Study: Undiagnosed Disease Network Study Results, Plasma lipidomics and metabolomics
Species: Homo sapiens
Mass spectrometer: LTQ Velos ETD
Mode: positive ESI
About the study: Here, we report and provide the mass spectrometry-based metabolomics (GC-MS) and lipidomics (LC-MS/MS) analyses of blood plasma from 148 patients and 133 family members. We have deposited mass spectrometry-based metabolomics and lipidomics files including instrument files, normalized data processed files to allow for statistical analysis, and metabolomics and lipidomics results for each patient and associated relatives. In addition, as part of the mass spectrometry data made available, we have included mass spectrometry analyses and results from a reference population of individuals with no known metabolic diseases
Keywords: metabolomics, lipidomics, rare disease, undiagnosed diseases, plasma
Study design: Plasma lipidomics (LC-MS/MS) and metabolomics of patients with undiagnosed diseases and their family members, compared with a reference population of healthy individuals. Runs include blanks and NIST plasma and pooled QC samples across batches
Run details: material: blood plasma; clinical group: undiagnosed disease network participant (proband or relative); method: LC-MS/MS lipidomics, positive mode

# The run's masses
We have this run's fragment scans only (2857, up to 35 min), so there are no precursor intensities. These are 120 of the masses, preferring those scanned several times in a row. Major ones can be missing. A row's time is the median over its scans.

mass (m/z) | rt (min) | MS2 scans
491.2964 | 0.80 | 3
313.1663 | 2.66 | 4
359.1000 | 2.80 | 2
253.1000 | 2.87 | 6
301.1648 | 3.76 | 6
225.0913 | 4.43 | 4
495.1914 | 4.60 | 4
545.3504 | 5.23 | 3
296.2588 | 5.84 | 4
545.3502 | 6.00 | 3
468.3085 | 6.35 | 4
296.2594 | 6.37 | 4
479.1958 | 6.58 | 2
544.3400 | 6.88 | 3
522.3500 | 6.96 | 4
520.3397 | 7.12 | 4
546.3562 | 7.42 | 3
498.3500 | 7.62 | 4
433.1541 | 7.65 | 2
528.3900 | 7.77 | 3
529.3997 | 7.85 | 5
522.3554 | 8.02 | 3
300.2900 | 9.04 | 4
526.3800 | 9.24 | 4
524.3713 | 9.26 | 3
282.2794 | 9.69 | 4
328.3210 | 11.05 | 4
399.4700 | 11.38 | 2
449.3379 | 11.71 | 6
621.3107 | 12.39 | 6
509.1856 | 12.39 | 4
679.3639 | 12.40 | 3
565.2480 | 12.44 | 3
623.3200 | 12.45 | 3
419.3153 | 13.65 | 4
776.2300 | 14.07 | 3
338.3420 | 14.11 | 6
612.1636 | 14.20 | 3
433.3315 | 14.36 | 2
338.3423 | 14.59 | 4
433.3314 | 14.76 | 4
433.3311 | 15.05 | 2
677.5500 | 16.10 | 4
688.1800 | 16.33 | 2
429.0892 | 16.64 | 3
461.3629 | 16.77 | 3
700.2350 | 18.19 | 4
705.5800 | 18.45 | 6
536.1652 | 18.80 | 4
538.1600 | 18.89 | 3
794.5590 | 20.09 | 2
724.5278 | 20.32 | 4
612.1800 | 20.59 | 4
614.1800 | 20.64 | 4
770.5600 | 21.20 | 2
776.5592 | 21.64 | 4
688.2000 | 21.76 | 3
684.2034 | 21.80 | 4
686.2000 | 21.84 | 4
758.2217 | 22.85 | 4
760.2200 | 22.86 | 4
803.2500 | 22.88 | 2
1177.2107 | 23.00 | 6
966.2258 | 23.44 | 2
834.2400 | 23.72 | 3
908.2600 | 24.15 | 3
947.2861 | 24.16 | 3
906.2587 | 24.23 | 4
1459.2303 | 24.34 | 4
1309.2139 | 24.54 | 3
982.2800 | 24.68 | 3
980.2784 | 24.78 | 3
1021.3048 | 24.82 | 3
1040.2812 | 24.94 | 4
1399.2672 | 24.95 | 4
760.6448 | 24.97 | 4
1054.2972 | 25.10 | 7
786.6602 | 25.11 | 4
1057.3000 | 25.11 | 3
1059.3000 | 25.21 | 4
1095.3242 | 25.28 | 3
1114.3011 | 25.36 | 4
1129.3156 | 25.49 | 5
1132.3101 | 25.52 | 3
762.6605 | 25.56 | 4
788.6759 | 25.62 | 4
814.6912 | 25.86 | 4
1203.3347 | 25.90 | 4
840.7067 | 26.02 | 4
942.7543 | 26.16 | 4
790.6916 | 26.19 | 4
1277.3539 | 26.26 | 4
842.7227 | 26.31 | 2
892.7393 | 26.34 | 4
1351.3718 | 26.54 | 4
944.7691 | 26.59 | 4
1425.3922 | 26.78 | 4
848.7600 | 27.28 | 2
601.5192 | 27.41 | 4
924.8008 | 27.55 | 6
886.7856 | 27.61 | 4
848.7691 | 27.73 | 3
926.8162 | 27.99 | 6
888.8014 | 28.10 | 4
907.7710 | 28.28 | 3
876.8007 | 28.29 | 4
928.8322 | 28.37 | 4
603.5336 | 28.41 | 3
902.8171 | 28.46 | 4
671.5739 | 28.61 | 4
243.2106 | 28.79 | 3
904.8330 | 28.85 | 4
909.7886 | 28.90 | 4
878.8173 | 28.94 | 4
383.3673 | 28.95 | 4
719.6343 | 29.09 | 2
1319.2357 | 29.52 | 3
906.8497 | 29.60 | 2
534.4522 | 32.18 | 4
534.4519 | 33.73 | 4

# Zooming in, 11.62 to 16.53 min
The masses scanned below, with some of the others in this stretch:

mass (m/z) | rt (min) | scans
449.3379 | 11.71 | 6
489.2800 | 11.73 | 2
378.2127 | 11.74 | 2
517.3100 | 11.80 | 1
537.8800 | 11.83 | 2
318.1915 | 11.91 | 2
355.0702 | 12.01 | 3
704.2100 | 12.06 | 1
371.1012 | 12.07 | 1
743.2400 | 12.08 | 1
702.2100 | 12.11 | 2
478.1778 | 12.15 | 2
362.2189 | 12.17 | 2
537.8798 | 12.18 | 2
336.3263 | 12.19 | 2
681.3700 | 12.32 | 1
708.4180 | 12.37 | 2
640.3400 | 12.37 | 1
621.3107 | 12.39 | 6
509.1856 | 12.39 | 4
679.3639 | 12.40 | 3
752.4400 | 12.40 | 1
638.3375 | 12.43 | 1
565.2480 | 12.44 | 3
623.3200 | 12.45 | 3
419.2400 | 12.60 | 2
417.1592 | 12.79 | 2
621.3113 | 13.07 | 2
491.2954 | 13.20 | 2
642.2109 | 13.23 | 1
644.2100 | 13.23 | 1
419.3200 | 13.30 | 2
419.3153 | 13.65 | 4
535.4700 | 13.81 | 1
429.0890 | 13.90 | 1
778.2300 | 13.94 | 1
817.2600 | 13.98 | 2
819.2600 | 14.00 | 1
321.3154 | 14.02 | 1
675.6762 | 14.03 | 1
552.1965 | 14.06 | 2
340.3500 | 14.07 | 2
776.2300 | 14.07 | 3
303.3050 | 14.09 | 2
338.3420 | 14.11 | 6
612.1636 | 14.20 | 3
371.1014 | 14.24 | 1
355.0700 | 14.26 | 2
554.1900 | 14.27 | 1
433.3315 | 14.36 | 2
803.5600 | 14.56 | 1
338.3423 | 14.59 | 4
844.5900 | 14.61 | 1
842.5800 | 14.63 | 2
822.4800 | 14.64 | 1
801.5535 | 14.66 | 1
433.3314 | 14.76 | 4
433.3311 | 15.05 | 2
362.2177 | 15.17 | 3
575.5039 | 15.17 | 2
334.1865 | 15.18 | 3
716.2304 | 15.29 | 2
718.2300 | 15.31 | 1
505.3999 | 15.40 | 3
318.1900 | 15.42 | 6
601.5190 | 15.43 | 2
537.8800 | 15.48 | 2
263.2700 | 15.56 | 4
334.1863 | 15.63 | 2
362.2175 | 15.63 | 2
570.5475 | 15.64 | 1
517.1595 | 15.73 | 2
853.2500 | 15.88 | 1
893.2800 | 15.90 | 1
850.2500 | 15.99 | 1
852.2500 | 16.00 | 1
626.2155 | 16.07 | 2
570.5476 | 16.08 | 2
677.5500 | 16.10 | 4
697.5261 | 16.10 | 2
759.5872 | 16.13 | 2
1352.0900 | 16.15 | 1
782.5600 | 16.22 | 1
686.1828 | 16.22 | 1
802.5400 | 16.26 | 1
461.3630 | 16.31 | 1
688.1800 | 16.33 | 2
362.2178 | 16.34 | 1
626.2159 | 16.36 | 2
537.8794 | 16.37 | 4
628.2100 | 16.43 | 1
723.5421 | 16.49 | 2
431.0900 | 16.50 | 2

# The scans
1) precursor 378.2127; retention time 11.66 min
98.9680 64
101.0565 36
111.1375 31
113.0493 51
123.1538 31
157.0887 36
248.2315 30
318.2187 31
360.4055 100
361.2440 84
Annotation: Unknown.

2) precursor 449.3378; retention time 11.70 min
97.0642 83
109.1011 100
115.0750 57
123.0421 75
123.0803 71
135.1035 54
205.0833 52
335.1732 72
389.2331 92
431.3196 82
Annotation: Ion formula probably C26H45N2O4+. This scan alone may not settle the call.

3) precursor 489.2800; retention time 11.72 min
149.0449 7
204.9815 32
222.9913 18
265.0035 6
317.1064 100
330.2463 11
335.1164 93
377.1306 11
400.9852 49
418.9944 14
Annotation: Unassigned.

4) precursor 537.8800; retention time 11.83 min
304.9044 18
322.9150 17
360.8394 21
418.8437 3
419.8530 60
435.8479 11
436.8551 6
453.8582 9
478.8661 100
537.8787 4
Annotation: Reads as inorganic or metal-containing ion. Confidence 0.80.

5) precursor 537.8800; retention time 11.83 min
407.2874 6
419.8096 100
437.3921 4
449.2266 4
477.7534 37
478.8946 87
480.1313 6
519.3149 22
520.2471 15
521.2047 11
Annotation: Reads as inorganic or metal-containing ion. This scan alone may not settle the call. Confidence 0.78.

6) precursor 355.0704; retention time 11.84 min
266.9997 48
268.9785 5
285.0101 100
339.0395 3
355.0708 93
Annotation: Reads as siloxane background ion. Confidence 0.95.

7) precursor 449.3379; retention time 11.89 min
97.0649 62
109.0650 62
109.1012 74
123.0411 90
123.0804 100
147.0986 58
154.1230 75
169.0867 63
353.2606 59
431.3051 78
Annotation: Ion formula probably C26H45N2O4+. This scan alone may not settle the call. Confidence 0.79.
Assigned peaks:
  431.3051 = C26H41NO4+•
  169.0867 = C9H13O3+
  154.1230 = C9H16NO+
  123.0804 = C8H11O+
  123.0411 = C2H7N2O4+
  109.1012 = C8H13+
  109.0650 = C7H9O+
  97.0649 = C6H9O+

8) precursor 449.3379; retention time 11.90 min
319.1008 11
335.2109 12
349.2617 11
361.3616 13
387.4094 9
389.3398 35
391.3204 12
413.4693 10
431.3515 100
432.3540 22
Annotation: Ion formula probably C26H45N2O4+. This scan alone may not settle the call.

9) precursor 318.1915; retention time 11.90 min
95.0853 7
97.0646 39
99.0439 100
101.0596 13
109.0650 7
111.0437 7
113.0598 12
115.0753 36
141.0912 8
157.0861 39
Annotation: Likely formula C15H24O6 ([M+NH4]+, ion C15H28NO6+). Confidence 0.87.
Assigned peaks:
  157.0861 = C8H13O3+
  141.0912 = C8H13O2+
  115.0753 = C6H11O2+
  113.0598 = C6H9O2+
  111.0437 = C6H7O2+
  109.0650 = C7H9O+
  101.0596 = C5H9O2+
  99.0439 = C5H7O2+
  97.0646 = C6H9O+
  95.0853 = C7H11+
Structure candidates for C15H24O6 [M+NH4]+, most likely first:
  CC=COC1C(C2COC(C)(C)O2)OC2OC(C)(C)OC21 0.11
  other 0.89

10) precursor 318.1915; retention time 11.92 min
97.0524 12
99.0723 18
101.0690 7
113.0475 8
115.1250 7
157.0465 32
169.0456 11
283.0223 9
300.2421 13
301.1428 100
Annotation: Composition C15H28NO6+; not identified further. This scan alone may not settle the call. Much of the strong signal is not assigned to this ion.

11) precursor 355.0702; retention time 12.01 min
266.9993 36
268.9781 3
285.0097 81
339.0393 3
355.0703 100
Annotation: Reads as siloxane background ion. Confidence 0.95.

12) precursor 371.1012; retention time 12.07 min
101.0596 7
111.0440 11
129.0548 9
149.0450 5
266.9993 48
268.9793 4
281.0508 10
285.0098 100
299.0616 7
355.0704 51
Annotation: Small ions: 129.0548 C6H9O3+, 111.0440 C6H7O2+, 101.0596 C5H9O2+.

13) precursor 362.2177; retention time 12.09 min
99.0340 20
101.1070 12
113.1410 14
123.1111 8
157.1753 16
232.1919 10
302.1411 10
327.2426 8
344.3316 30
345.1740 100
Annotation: Composition C17H32NO7+; not identified further. This scan alone may not settle the call.

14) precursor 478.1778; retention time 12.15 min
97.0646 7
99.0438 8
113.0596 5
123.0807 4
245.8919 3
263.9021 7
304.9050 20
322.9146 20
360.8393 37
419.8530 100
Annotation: Small ions: 113.0596 C6H9O2+, 97.0646 C6H9O+.

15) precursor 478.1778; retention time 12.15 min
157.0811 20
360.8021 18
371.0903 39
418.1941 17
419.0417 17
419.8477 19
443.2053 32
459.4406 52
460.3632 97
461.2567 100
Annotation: Not annotated.

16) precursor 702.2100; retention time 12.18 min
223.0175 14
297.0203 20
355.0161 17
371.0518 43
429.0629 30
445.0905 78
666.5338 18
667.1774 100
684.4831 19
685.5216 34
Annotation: Reads as siloxane background ion. This scan alone may not settle the call. Confidence 0.65.

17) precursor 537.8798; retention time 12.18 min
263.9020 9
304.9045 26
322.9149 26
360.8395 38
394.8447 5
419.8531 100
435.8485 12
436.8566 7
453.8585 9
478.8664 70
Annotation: Reads as inorganic or metal-containing ion. Confidence 0.80.

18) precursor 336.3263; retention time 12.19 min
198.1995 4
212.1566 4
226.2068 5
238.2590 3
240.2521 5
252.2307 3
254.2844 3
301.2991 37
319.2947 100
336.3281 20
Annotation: Composition C22H42NO+; not identified further. This scan alone may not settle the call.

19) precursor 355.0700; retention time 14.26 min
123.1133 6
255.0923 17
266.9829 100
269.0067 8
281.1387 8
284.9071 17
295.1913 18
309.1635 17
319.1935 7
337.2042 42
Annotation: Reads as siloxane background ion. This scan alone may not settle the call. Confidence 0.93.

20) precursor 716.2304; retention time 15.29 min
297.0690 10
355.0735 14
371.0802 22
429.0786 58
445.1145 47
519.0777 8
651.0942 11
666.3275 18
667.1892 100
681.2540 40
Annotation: Reads as siloxane background ion. This scan alone may not settle the call. Confidence 0.93.

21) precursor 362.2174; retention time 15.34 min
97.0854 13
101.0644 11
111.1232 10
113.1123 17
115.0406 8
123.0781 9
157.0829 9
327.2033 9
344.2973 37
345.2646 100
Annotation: Composition C17H32NO7+; not identified further. This scan alone may not settle the call.

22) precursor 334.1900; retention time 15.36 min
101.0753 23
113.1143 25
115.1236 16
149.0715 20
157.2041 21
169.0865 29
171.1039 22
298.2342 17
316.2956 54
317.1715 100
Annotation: Small ions: 169.0865 C9H13O3+, 115.1236 C6H15N2+.

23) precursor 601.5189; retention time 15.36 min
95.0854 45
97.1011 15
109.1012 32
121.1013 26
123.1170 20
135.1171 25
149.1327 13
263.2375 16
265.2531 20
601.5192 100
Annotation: Likely formula C39H70O5 ([M+H-H2O]+, ion C39H69O4+). Confidence 0.84.
Assigned peaks:
  601.5192 = precursor
  265.2531 = C18H33O+
  263.2375 = C18H31O+
  149.1327 = C11H17+
  135.1171 = C10H15+
  123.1170 = C9H15+
  121.1013 = C9H13+
  109.1012 = C8H13+
  97.1011 = C7H13+
  95.0854 = C7H11+

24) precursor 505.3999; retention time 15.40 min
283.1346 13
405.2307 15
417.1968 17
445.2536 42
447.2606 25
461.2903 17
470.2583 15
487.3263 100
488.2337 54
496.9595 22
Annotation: Ion formula probably C30H53N2O4+. This scan alone may not settle the call.

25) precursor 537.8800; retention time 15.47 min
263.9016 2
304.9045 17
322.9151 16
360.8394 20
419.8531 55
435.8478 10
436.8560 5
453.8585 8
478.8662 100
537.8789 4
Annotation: Reads as inorganic or metal-containing ion. Confidence 0.80.

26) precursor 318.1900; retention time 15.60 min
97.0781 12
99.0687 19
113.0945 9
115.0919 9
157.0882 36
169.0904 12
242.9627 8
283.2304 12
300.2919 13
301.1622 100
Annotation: Composition C15H28NO6+; not identified further. This scan alone may not settle the call.

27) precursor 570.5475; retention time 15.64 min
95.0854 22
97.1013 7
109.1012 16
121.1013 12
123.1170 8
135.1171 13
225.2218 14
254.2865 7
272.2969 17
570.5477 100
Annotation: Small ions: 135.1171 C10H15+, 123.1170 C9H15+, 121.1013 C9H13+, 109.1012 C8H13+, 97.1013 C7H13+, 95.0854 C7H11+.

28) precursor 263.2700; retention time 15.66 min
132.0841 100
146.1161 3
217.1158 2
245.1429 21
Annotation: Ion formula probably C14H35N2O2+. This scan alone may not settle the call. Much of the strong signal is not assigned to this ion.

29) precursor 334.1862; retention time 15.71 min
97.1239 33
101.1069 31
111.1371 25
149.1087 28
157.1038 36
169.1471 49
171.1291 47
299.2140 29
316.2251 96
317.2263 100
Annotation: Small ions: 101.1069 C5H13N2+.

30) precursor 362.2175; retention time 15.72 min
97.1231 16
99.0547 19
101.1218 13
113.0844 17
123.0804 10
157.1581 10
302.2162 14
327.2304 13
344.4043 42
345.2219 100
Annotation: Composition C17H32NO7+; not identified further. This scan alone may not settle the call.

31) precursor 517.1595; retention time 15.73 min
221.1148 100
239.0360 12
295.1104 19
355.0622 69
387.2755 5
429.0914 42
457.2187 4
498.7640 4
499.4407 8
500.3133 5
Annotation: Reads as siloxane background ion. This scan alone may not settle the call. Confidence 0.93.

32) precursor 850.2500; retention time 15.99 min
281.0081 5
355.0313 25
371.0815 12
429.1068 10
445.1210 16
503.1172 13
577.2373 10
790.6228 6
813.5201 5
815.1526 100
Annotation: Reads as siloxane background ion. This scan alone may not settle the call. Confidence 0.93.

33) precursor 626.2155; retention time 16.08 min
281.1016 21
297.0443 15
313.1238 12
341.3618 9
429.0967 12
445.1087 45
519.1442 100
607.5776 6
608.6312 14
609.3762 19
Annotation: Reads as siloxane background ion. This scan alone may not settle the call. Confidence 0.93.

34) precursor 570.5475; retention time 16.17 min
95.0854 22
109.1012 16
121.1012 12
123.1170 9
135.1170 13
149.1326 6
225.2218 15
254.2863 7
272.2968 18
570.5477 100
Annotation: Small ions: 149.1326 C11H17+, 135.1170 C10H15+, 123.1170 C9H15+, 121.1012 C9H13+, 109.1012 C8H13+, 95.0854 C7H11+.

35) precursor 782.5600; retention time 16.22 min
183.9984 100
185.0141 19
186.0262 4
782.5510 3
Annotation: Ion formula probably C44H79NO8P+. The selected precursor is its M+2 isotope peak.

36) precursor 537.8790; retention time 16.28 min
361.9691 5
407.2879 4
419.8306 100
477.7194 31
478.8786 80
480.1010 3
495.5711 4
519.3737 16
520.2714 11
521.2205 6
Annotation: Reads as inorganic or metal-containing ion. Confidence 0.80.

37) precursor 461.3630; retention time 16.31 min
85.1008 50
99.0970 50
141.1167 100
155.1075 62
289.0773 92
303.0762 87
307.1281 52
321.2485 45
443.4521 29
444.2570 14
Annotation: Ion formula probably C29H49O4+. This scan alone may not settle the call. Much of the strong signal is not assigned to this ion.

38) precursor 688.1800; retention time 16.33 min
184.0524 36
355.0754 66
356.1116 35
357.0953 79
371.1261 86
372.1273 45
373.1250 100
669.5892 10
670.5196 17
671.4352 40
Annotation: Reads as siloxane background ion. This scan alone may not settle the call. Confidence 0.93.

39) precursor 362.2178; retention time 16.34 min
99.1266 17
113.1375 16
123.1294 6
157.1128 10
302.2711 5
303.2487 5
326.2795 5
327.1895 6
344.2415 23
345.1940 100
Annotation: Composition C17H32NO7+; not identified further. This scan alone may not settle the call.

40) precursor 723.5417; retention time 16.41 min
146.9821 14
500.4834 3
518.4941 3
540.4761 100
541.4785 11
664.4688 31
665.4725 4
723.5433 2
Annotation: Tentatively the lipid SM 34:2;O2 (C39H77N2O6P, [M+Na]+). Confidence 0.54.
Assigned peaks:
  723.5433 = precursor
  664.4688 = C36H68NNaO6P+
  146.9821 = C2H5NaO4P+

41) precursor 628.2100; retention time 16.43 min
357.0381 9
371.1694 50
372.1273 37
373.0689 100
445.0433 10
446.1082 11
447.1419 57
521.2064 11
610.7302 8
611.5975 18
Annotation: Reads as siloxane background ion. This scan alone may not settle the call. Confidence 0.76.

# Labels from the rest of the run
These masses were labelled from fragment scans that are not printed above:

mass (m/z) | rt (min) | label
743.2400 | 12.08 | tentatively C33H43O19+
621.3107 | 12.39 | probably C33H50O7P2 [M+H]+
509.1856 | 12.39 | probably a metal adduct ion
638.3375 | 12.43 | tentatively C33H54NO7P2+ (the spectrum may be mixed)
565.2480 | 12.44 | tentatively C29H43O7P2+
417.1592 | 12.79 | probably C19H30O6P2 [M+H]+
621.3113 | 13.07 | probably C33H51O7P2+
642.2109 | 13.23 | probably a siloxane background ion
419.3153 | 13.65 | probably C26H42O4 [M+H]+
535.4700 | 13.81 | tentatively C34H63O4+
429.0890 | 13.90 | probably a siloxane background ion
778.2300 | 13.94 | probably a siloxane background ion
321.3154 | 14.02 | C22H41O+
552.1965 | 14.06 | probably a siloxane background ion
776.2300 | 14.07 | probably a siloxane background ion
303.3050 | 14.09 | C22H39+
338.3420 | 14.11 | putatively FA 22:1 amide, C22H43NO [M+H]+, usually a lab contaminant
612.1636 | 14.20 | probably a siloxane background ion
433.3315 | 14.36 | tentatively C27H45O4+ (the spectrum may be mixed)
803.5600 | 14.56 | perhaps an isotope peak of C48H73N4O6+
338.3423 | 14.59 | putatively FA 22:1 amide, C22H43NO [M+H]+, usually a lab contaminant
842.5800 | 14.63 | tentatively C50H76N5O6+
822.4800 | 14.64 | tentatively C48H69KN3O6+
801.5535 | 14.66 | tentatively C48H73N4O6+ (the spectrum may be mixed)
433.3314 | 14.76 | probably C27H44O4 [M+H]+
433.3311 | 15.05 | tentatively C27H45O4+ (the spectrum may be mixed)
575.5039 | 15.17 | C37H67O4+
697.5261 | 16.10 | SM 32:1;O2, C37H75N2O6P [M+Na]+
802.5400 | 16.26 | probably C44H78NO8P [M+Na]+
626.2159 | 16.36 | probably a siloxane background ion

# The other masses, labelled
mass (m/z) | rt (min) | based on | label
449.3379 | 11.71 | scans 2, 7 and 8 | tentatively C26H45N2O4+
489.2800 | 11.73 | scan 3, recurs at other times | unknown (perhaps background, or a peak's tail)
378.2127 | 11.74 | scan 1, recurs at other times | unknown (perhaps background, or a peak's tail)
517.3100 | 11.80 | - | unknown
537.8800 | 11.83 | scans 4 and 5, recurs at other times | probably an inorganic or metal-containing ion (perhaps background, or a peak's tail)
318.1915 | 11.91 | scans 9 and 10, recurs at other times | probably C15H24O6 [M+NH4]+ (perhaps background, or a peak's tail)
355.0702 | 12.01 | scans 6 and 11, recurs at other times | probably a siloxane background ion (perhaps background, or a peak's tail)
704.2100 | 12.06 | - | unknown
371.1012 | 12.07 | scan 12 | unknown
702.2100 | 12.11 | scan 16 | probably a siloxane background ion
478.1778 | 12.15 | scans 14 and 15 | unknown
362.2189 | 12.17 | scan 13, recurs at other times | probably C17H32NO7+ (perhaps background, or a peak's tail)
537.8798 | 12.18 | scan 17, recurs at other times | probably an inorganic or metal-containing ion (perhaps background, or a peak's tail)
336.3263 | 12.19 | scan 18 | probably C22H42NO+
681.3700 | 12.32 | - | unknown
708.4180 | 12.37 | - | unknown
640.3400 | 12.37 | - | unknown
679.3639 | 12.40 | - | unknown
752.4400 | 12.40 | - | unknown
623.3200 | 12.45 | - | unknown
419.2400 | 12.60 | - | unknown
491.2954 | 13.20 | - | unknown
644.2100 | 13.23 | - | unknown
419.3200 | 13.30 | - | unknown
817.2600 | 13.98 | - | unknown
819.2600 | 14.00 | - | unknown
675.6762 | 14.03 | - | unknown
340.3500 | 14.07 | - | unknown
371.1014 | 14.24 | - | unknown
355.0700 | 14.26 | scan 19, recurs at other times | probably a siloxane background ion (perhaps background, or a peak's tail)
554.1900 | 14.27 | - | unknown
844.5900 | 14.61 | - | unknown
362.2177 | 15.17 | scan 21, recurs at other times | probably C17H32NO7+ (perhaps background, or a peak's tail)
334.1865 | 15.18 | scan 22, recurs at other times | unknown (perhaps background, or a peak's tail)
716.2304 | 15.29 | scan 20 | probably a siloxane background ion
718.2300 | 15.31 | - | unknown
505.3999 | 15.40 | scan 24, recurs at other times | tentatively C30H53N2O4+ (perhaps background, or a peak's tail)
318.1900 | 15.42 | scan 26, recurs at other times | probably C15H28NO6+ (perhaps background, or a peak's tail)
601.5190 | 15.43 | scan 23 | probably C39H70O5 [M+H-H2O]+
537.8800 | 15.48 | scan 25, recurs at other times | probably an inorganic or metal-containing ion (perhaps background, or a peak's tail)
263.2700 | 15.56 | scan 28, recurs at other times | tentatively C14H35N2O2+ (the spectrum may be mixed) (perhaps background, or a peak's tail)
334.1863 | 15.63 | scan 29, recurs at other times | unknown (perhaps background, or a peak's tail)
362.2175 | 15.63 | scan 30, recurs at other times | probably C17H32NO7+ (perhaps background, or a peak's tail)
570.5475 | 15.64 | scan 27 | unknown
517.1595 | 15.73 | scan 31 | probably a siloxane background ion
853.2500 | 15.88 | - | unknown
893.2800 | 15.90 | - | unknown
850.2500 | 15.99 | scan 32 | probably a siloxane background ion
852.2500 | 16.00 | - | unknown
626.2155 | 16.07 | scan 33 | probably a siloxane background ion
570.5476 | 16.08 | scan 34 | unknown
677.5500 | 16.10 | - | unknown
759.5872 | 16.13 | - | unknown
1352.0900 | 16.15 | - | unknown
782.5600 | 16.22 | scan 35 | perhaps an isotope peak of C44H79NO8P+
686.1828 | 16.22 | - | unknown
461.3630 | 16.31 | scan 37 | tentatively C29H49O4+ (the spectrum may be mixed)
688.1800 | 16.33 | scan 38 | probably a siloxane background ion
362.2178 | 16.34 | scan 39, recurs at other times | probably C17H32NO7+ (perhaps background, or a peak's tail)
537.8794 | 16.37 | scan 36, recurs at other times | probably an inorganic or metal-containing ion (perhaps background, or a peak's tail)
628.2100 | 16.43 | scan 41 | probably a siloxane background ion
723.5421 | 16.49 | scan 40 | tentatively SM 34:2;O2, C39H77N2O6P [M+Na]+
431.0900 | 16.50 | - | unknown